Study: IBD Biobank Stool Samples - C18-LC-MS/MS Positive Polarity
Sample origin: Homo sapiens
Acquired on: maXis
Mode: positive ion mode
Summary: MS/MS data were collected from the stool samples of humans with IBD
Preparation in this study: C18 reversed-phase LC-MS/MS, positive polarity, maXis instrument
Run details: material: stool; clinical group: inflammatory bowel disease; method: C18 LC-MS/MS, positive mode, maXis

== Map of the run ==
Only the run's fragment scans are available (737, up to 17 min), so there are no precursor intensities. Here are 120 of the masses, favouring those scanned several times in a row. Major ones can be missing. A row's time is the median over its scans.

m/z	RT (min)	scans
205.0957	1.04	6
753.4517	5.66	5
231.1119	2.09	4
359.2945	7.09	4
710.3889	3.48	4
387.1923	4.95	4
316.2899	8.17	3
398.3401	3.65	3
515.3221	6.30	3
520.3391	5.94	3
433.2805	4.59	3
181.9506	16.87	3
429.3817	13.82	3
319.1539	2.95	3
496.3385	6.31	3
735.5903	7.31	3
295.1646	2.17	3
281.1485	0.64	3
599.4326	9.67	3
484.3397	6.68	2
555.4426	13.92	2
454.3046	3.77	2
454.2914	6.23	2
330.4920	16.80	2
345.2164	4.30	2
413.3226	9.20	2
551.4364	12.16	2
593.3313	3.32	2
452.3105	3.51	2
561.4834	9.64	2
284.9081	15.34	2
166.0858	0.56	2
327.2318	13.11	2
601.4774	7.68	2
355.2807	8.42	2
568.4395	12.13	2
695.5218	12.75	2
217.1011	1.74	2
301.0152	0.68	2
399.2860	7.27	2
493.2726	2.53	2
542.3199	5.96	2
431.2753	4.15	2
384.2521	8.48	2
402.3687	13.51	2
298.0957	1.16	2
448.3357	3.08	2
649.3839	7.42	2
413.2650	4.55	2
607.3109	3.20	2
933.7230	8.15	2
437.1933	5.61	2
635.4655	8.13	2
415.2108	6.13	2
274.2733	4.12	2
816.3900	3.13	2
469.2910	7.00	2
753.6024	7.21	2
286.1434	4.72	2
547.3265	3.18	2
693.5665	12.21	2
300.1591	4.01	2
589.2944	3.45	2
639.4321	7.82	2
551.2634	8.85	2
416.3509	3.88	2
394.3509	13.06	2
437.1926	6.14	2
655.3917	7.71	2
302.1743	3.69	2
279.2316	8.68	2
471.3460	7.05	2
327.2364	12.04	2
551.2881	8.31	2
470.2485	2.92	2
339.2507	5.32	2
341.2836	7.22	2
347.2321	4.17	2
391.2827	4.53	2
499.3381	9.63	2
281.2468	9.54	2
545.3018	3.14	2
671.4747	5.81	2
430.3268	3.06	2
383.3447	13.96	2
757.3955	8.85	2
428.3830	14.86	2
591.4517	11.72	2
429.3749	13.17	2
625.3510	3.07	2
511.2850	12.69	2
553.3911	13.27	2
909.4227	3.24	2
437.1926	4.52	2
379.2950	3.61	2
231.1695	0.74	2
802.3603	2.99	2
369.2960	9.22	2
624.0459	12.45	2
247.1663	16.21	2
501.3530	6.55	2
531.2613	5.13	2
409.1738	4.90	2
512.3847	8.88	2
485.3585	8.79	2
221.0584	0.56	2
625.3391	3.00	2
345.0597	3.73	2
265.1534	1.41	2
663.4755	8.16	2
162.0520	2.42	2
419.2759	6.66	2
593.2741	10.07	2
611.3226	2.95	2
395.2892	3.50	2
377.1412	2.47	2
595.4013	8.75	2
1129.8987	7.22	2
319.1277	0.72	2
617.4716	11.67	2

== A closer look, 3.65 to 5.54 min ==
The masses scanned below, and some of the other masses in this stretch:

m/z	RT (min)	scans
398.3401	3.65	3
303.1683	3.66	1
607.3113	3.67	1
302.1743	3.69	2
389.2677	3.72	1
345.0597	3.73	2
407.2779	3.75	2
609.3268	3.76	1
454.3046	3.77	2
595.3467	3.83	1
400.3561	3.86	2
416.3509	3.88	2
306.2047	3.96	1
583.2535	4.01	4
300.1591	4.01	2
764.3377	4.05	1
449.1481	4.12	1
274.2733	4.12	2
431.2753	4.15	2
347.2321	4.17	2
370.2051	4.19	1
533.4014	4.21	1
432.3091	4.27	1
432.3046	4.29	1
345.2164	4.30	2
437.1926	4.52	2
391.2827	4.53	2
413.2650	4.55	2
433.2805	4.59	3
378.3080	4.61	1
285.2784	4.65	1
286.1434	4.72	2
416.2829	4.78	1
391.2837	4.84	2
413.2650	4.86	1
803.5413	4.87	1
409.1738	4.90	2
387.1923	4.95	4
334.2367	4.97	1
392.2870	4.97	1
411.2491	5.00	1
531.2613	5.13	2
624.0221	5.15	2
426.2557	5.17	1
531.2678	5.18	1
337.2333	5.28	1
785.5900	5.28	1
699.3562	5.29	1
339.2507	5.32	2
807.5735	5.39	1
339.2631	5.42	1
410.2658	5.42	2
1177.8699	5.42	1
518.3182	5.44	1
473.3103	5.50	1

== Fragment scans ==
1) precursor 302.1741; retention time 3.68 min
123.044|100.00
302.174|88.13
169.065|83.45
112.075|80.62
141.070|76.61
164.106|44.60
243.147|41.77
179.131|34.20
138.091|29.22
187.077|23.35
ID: Ion C18H24NO3+, likely [M+H]+ of C18H23NO3; structure open.
Peaks:
- 112.075 C6H10NO+
- 123.044 C7H7O2+
- 138.091 C8H12NO+
- 141.070 C11H9+
- 164.106 C10H14NO+
- 169.065 C12H9O+
- 179.131 C11H17NO+•
- 302.174 C18H24NO3+ precursor
Chance of each structure for C18H23NO3 [M+H]+:
- O=C(C=CC=CCCc1ccc(O)c(O)c1)N1CCCCC1 (in silico) (17%)
- other (83%)

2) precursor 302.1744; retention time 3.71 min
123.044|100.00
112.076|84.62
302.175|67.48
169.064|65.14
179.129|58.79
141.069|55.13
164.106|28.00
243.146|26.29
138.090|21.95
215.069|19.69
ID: Ion C18H24NO3+, likely [M+H]+ of C18H23NO3; structure open.
Peaks:
- 112.076 C6H10NO+
- 123.044 C7H7O2+
- 138.090 C8H12NO+
- 141.069 C11H9+
- 164.106 C10H14NO+
- 169.064 C12H9O+
- 179.129 C11H17NO+•
- 215.069 C13H11O3+ (C5H13N lost)
- 302.175 C18H24NO3+ precursor
Chance of each structure for C18H23NO3 [M+H]+:
- O=C(C=CC=CCCc1ccc(O)c(O)c1)N1CCCCC1 (in silico) (17%)
- other (83%)

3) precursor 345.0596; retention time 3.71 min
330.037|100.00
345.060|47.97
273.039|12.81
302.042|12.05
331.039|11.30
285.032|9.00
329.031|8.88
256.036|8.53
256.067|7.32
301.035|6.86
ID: Ion C17H13O8+, likely [M+H]+ of C17H12O8; structure open. Likely class: Flavonoids.
Peaks:
- 273.039 C14H9O6+ (C3H4O2 lost)
- 301.035 C15H9O7+ (C2H4O lost)
- 302.042 C15H10O7+•
- 329.031 C16H9O8+ (CH4 lost)
- 330.037 C16H10O8+•
- 345.060 C17H13O8+ precursor
Chance of each structure for C17H12O8 [M+H]+:
- COc1cc2c(=O)oc3c(OC)c(O)cc4c(=O)oc(c1OC)c2c34 (7%)
- COc1c(-c2ccc(O)c(O)c2)oc2c3oc(c3O)c(OC)c2c1=O (4%)
- 5,3',4'-Trihydroxy-3-methoxy-6,7-methylenedioxyflavone, COc1c(-c2ccc(O)c(O)c2)oc2cc3c(c(O)c2c1=O)OCO3 (4%)
- other (85%)

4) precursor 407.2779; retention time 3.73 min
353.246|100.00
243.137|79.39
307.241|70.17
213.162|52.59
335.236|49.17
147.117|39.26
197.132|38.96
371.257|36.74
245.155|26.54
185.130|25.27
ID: Level 3: C24H38O5 | [M+H]+ | 3-alpha-7-beta-12-keto or isomer | CC(CCC(=O)O)C1CCC2C3C(O)CC4CC(O)CCC4(C)C3CC(=O)C12C.
Peaks:
- 147.117 C11H15+
- 197.132 C15H17+
- 213.162 C16H21+
- 245.155 C16H21O2+
- 307.241 C23H31+
- 335.236 C24H31O+
- 353.246 C24H33O2+ (3 H2O lost)
- 371.257 C24H35O3+ (2 H2O lost)

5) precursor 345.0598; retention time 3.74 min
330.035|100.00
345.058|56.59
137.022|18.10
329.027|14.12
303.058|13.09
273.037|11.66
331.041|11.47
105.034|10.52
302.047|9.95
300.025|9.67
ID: Ion C17H13O8+, likely [M+H]+ of C17H12O8; structure open.
Peaks:
- 105.034 C7H5O+
- 273.037 C14H9O6+ (C3H4O2 lost)
- 329.027 C16H9O8+ (CH4 lost)
- 330.035 C16H10O8+•
- 345.058 C17H13O8+ precursor
Chance of each structure for C17H12O8 [M+H]+:
- COc1cc2c(=O)oc3c(OC)c(O)cc4c(=O)oc(c1OC)c2c34 (7%)
- 5,3',4'-Trihydroxy-3-methoxy-6,7-methylenedioxyflavone, COc1c(-c2ccc(O)c(O)c2)oc2cc3c(c(O)c2c1=O)OCO3 (6%)
- COc1c(-c2ccc(O)c(O)c2)oc2c3oc(c3O)c(OC)c2c1=O (4%)
- other (83%)

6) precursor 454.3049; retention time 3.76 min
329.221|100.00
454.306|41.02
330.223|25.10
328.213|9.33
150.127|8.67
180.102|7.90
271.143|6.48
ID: Tentative composition C27H40N3O3+.
Peaks:
- 150.127 C10H16N+
- 180.102 C10H14NO2+
- 271.143 C16H19N2O2+
- 329.221 C20H29N2O2+
- 454.306 C27H40N3O3+ precursor

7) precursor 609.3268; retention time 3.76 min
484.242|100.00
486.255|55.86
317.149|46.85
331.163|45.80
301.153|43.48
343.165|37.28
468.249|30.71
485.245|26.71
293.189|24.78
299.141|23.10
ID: Tentative composition C33H45N4O7+. This spectrum alone may not be enough to confirm it.
Peaks:
- 293.189 C21H25O+
- 301.153 C17H21N2O3+
- 317.149 C17H21N2O4+
- 331.163 C18H23N2O4+
- 343.165 C19H23N2O4+
- 468.249 C26H34N3O5+
- 484.242 C26H34N3O6+
- 486.255 C26H36N3O6+

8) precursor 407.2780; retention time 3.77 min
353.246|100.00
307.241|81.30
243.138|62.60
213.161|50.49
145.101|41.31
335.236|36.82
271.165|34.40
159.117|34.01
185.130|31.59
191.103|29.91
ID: Composition C24H39O5+; not identified further. Much of the strong signal is not assigned to this ion.

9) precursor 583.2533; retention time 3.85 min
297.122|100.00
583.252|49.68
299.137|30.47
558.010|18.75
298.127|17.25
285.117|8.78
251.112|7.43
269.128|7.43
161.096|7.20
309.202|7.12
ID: Ion C33H35N4O6+, likely [M+H]+ of C33H34N4O6; structure open.
Peaks:
- 161.096 C11H13O+
- 251.112 C11H15N4O3+
- 269.128 C16H17N2O2+
- 285.117 C11H17N4O5+
- 297.122 C17H17N2O3+
- 583.252 C33H35N4O6+ precursor
Chance of each structure for C33H34N4O6 [M+H]+:
- COc1cn2c(c(Cc3c4n(cc(OC)c3=O)-c3c(ccnc3CC(C)C)C4O)c1=O)C(=O)c1ccnc(CC(C)C)c1-2 (in silico) (9%)
- C=CC1=C(C)C(=O)NC1=Cc1[nH]c(Cc2[nH]c3c(c2CCC(=O)O)C(C)C2=C(C=C)C(=O)NC2=C3)c(CCC(=O)O)c1C (9%)
- other (82%)

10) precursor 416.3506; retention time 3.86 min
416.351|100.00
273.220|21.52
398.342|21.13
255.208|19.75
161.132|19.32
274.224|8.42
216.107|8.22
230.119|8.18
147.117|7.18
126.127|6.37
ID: [M+H]+ of C27H45NO2; best candidate, uncertain: Tomatidine, CC1CCC2(NC1)OC1CC3C4CCC5CC(O)CCC5(C)C4CCC3(C)C1C2C.

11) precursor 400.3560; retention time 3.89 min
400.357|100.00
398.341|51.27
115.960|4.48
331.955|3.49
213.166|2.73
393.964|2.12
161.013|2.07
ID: Tentative composition C27H46NO+.

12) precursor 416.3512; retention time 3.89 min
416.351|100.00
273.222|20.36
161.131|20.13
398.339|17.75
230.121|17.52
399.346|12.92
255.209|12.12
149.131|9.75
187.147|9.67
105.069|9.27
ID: [M+H]+ of C27H45NO2; best candidate, uncertain: Tomatidine, CC1CCC2(NC1)OC1CC3C4CCC5CC(O)CCC5(C)C4CCC3(C)C1C2C.

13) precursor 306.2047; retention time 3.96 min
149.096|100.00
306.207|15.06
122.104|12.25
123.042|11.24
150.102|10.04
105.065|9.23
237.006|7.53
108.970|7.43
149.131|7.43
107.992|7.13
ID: Tentative composition C18H28NO3+.
Peaks:
- 149.096 C10H13O+
- 149.131 C11H17+
- 306.207 C18H28NO3+ precursor

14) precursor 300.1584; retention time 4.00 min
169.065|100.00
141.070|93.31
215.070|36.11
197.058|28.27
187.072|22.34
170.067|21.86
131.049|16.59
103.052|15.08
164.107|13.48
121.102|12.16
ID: [M+H]+ of C18H21NO3; best candidate, uncertain: O=C(C=CC=CC=Cc1ccc(O)c(O)c1)N1CCCCC1.
Peaks:
- 121.102 C9H13+
- 131.049 C9H7O+
- 141.070 C11H9+
- 164.107 C10H14NO+
- 169.065 C12H9O+
- 197.058 C13H9O2+
- 215.070 C13H11O3+ (C5H11N lost)
Chance of each structure for C18H21NO3 [M+H]+:
- O=C(C=CC=CC=Cc1ccc(O)c(O)c1)N1CCCCC1 (64%)
- other (36%)

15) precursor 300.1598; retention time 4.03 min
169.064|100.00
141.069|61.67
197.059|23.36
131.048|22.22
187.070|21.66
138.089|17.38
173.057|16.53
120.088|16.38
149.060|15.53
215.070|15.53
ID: Composition C18H22NO3+; not identified further. A better scan would help confirm this.
Peaks:
- 131.048 C9H7O+
- 141.069 C11H9+
- 149.060 C9H9O2+
- 169.064 C12H9O+
- 197.059 C13H9O2+
- 215.070 C13H11O3+ (C5H11N lost)

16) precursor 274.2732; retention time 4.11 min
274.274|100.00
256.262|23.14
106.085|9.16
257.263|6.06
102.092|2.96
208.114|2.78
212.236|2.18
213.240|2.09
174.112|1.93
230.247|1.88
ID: Ion C16H36NO2+, likely [M+H]+ of C16H35NO2; structure open.
Peaks:
- 102.092 C5H12NO+
- 106.085 C4H12NO2+
- 212.236 C14H30N+ (C2H6O2 lost)
- 230.247 C14H32NO+ (C2H4O lost)
- 256.262 C16H34NO+ (H2O lost)
- 274.274 C16H36NO2+ precursor
Chance of each structure:
- Palmitic acid, CCCCCCCCCCCCCCCC(=O)O as [M+NH4]+ (12%)
- Lauryldiethanolamine, CCCCCCCCCCCCN(CCO)CCO as [M+H]+ (5%)
- other (83%)

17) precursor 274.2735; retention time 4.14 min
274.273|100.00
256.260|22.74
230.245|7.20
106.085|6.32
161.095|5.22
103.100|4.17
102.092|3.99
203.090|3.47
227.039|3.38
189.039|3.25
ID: Composition C16H36NO2+; not identified further.

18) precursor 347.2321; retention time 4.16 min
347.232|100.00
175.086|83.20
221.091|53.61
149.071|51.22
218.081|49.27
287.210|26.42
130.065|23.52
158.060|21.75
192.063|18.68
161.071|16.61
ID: Ion C20H31N2O3+, likely [M+H]+ of C20H30N2O3; structure open.
Peaks:
- 130.065 C9H8N+
- 149.071 C8H9N2O+
- 158.060 C10H8NO+
- 161.071 C9H9N2O+
- 175.086 C10H11N2O+
- 218.081 C12H12NO3+
- 221.091 C11H13N2O3+
- 287.210 C18H27N2O+ (C2H4O2 lost)
- 347.232 C20H31N2O3+ precursor

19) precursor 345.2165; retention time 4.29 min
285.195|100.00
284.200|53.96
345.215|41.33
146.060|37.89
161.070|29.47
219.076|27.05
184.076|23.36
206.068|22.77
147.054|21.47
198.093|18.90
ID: Tentative composition C20H29N2O3+. A better scan would help confirm this.
Peaks:
- 146.060 C9H8NO+
- 161.070 C9H9N2O+
- 184.076 C12H10NO+
- 206.068 C10H10N2O3+•
- 219.076 C11H11N2O3+
- 284.200 C19H26NO+ (CH3NO2 lost)
- 285.195 C18H25N2O+ (C2H4O2 lost)
- 345.215 C20H29N2O3+ precursor

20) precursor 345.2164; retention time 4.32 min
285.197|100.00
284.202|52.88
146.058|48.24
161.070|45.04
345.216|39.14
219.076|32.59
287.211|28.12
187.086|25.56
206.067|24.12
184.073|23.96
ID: Ion C20H29N2O3+, likely [M+H]+ of C20H28N2O3; structure open.
Peaks:
- 161.070 C9H9N2O+
- 187.086 C11H11N2O+
- 219.076 C11H11N2O3+
- 284.202 C19H26NO+ (CH3NO2 lost)
- 285.197 C18H25N2O+ (C2H4O2 lost)
- 287.211 C18H27N2O+ (C2H2O2 lost)
- 345.216 C20H29N2O3+ precursor

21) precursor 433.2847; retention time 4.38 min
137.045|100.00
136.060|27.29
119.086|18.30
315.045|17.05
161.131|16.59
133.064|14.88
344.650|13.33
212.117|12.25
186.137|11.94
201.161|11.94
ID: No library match. No formula scored well. By mass alone: 119.086 C9H11+.

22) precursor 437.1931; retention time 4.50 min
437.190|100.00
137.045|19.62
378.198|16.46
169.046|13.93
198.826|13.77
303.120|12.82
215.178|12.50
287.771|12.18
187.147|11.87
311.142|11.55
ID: Tentative composition C24H30NaO6+. Another ion of the same compound would help confirm this.

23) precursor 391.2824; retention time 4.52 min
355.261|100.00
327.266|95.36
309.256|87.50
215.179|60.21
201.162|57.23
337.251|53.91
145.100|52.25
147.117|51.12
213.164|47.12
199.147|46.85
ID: Level 2: 12-Ketolithocholic acid | C24H38O4 | [M+H]+ | CC(CCC(=O)O)C1CCC2C3CCC4CC(O)CCC4(C)C3CC(=O)C12C. (Lipids and lipid-like molecules > Steroids and steroid derivatives).
Peaks:
- 145.100 C11H13+
- 147.117 C11H15+
- 199.147 C15H19+
- 201.162 C15H21+
- 213.164 C16H21+
- 215.179 C16H23+
- 309.256 C23H33+
- 327.266 C23H35O+ (CH2O2 + H2O lost)
- 337.251 C24H33O+ (3 H2O lost)
- 355.261 C24H35O2+ (2 H2O lost)

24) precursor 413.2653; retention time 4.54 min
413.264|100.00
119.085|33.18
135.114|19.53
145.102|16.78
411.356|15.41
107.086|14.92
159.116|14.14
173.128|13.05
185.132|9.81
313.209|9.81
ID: Elutes with scan 23, and the two masses fit one molecule, C24H38O4, as [M+H]+ there and [M+Na]+ here. The ion is then C24H38NaO4+.

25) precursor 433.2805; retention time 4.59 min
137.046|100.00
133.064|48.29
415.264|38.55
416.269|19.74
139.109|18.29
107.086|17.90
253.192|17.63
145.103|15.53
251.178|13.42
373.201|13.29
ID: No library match. No formula scored well. By mass alone: 107.086 C8H11+.

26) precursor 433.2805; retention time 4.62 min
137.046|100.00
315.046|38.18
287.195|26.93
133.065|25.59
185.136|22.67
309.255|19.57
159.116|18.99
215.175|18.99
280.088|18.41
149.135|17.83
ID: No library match. No formula scored well.

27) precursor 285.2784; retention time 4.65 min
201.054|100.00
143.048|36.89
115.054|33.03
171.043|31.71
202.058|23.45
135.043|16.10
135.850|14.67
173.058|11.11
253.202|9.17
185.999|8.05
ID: Tentative composition C18H37O2+. Much of the strong signal is not assigned to this ion.

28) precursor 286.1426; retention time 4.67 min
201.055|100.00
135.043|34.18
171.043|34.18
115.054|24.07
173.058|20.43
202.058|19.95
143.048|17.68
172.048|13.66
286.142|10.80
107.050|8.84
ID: Composition C17H20NO3+; not identified further. Likely class: Benzodioxoles.
Peaks:
- 107.050 C7H7O+
- 115.054 C9H7+
- 135.043 C8H7O2+
- 143.048 C10H7O+
- 171.043 C11H7O2+
- 201.055 C12H9O3+ (C5H11N lost)
- 286.142 C17H20NO3+ precursor

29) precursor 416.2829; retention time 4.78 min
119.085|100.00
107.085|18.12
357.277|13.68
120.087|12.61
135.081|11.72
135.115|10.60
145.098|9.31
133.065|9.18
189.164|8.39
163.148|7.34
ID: [M+Na]+ of C24H40O4; a weak lead is ChenoDeoxyCholic acid, CC(CCC(=O)O)C1CCC2C3C(O)CC4CC(O)CCC4(C)C3CCC12C or something close to it. What was isolated is the M+1 isotope of that ion.

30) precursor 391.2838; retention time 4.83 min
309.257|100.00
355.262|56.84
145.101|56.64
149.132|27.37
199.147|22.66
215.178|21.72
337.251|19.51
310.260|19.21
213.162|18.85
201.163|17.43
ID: [M+H]+ of 12-Ketolithocholic acid (C24H38O4); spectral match. CC(CCC(=O)O)C1CCC2C3CCC4CC(O)CCC4(C)C3CC(=O)C12C.
Peaks:
- 145.101 C11H13+
- 149.132 C11H17+
- 199.147 C15H19+
- 201.163 C15H21+
- 213.162 C16H21+
- 215.178 C16H23+
- 309.257 C23H33+
- 337.251 C24H33O+ (3 H2O lost)
- 355.262 C24H35O2+ (2 H2O lost)

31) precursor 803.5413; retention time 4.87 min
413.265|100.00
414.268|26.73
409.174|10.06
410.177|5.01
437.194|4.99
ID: Elutes with scan 30, and the two masses fit one molecule, C24H38O4, as [M+H]+ there and [2M+Na]+ here. So this ion is probably C48H76NaO8+.

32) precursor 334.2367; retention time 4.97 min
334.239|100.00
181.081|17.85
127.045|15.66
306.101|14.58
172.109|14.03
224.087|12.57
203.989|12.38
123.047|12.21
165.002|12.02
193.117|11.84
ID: Tentative composition C20H32NO3+. Much of the strong signal is not assigned to this ion.

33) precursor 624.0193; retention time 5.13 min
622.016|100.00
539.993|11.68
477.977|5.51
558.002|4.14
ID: Reads as inorganic or metal-containing ion.

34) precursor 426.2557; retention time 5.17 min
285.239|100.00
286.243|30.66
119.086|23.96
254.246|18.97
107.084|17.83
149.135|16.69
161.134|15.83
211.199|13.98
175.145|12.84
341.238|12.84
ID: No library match. No formula scored well. Losses from the precursor: C2H8NO4P to 285.239. By mass alone: 119.086 C9H11+.

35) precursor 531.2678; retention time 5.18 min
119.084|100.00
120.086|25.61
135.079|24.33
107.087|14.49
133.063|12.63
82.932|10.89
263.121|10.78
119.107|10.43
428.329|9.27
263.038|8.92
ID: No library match. No formula scored well. By mass alone: 119.107 C6H15O2+.

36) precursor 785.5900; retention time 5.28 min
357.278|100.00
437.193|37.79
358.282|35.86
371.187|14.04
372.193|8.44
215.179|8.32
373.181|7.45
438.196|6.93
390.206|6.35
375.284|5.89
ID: Composition C48H81O8+; not identified further.
Peaks:
- 215.179 C16H23+
- 357.278 C24H37O2+
- 371.187 C22H27O5+
- 373.181 C25H25O3+

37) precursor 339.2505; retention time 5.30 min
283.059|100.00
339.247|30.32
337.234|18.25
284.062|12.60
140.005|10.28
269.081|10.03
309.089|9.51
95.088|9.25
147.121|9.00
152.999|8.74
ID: Tentative composition C18H36NaO4+. Much of the strong signal is not assigned to this ion.

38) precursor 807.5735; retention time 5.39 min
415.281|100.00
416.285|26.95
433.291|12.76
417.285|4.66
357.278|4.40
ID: Composition C48H80NaO8+; not identified further. Likely class: Steroids and steroid derivatives.

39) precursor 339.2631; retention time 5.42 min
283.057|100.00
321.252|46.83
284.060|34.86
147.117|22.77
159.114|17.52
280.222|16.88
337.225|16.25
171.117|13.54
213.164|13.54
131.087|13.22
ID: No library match. No formula scored well. Losses from the precursor: H2O to 321.252. By mass alone: 147.117 C11H15+.

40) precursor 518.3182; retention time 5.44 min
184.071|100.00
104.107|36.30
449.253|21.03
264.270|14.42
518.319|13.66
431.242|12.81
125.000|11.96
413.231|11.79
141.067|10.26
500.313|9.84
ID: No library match. Ranked ion formulas (unconfirmed): C24H50NNaO7P+ 0.19. By mass alone: 104.107 C5H14NO+.

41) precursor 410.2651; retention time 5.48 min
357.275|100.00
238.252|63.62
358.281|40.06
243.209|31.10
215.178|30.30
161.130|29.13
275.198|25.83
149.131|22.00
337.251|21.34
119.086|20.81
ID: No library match. No formula scored well. By mass alone: 119.086 C9H11+.

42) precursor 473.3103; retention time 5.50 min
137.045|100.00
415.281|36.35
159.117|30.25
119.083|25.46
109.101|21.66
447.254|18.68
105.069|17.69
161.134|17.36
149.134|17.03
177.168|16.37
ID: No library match. No formula scored well. By mass alone: 159.117 C12H15+, 109.101 C8H13+.

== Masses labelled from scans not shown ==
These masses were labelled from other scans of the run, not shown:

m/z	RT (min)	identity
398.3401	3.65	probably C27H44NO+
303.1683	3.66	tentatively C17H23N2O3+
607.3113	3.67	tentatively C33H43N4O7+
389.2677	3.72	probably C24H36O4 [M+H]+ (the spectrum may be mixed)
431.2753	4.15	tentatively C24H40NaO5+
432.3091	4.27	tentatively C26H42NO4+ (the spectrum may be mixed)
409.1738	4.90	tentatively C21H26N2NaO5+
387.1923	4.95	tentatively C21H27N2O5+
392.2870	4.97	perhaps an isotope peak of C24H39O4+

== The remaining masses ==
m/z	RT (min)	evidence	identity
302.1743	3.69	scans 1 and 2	probably C18H23NO3 [M+H]+
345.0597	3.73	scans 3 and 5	probably C17H12O8 [M+H]+
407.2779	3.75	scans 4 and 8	tentatively 3-alpha-7-beta-12-keto or an isomer, C24H38O5 [M+H]+
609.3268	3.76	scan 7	tentatively C33H45N4O7+
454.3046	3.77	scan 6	tentatively C27H40N3O3+
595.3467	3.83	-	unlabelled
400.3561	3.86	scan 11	tentatively C27H46NO+
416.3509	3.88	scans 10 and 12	tentatively Tomatidine, C27H45NO2 [M+H]+
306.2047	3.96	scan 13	tentatively C18H28NO3+
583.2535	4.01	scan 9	probably C33H34N4O6 [M+H]+
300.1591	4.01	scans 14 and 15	tentatively O=C(C=CC=CC=Cc1ccc(O)c(O)c1)N1CCCCC1, C18H21NO3 [M+H]+
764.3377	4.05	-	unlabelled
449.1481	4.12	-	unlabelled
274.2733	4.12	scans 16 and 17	probably C16H35NO2 [M+H]+
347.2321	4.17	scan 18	probably C20H30N2O3 [M+H]+
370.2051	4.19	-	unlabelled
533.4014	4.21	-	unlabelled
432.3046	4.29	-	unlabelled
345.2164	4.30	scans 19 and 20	probably C20H28N2O3 [M+H]+
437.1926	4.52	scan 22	tentatively C24H30NaO6+
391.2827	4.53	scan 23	putatively 12-Ketolithocholic acid, C24H38O4 [M+H]+
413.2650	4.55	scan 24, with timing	probably [M+Na]+ of the molecule that gives 391.2827 (putatively 12-Ketolithocholic acid)
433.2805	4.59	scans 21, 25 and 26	unlabelled
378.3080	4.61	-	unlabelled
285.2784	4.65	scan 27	tentatively C18H37O2+ (the spectrum may be mixed)
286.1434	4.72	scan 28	C17H20NO3+
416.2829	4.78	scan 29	perhaps an isotope peak of C24H40NaO4+
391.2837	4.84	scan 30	putatively 12-Ketolithocholic acid, C24H38O4 [M+H]+
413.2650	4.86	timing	probably [M+Na]+ of the molecule that gives 391.2837 (putatively 12-Ketolithocholic acid)
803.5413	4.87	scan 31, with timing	probably [2M+Na]+ of the molecule that gives 391.2837 (putatively 12-Ketolithocholic acid)
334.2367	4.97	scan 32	tentatively C20H32NO3+ (the spectrum may be mixed)
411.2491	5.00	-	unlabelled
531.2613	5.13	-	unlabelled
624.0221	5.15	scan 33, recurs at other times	probably an inorganic or metal-containing ion (perhaps background, or a peak's tail)
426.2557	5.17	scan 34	unlabelled
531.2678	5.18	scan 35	unlabelled
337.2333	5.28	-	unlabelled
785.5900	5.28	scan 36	C48H81O8+
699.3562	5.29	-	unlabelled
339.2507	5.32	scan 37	tentatively C18H36NaO4+ (the spectrum may be mixed)
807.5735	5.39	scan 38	C48H80NaO8+
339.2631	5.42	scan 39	unlabelled
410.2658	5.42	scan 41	unlabelled
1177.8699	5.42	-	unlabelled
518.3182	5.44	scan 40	unlabelled
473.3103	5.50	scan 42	unlabelled

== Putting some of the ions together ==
- At 4.53 min, 2 masses probably come from one molecule, putatively 12-Ketolithocholic acid (C24H38O4): 391.2827 [M+H]+ and 413.2650 [M+Na]+.
- At 4.84 min, 3 masses probably come from one molecule, putatively 12-Ketolithocholic acid (C24H38O4): 391.2837 [M+H]+, 413.2650 [M+Na]+ and 803.5413 [2M+Na]+.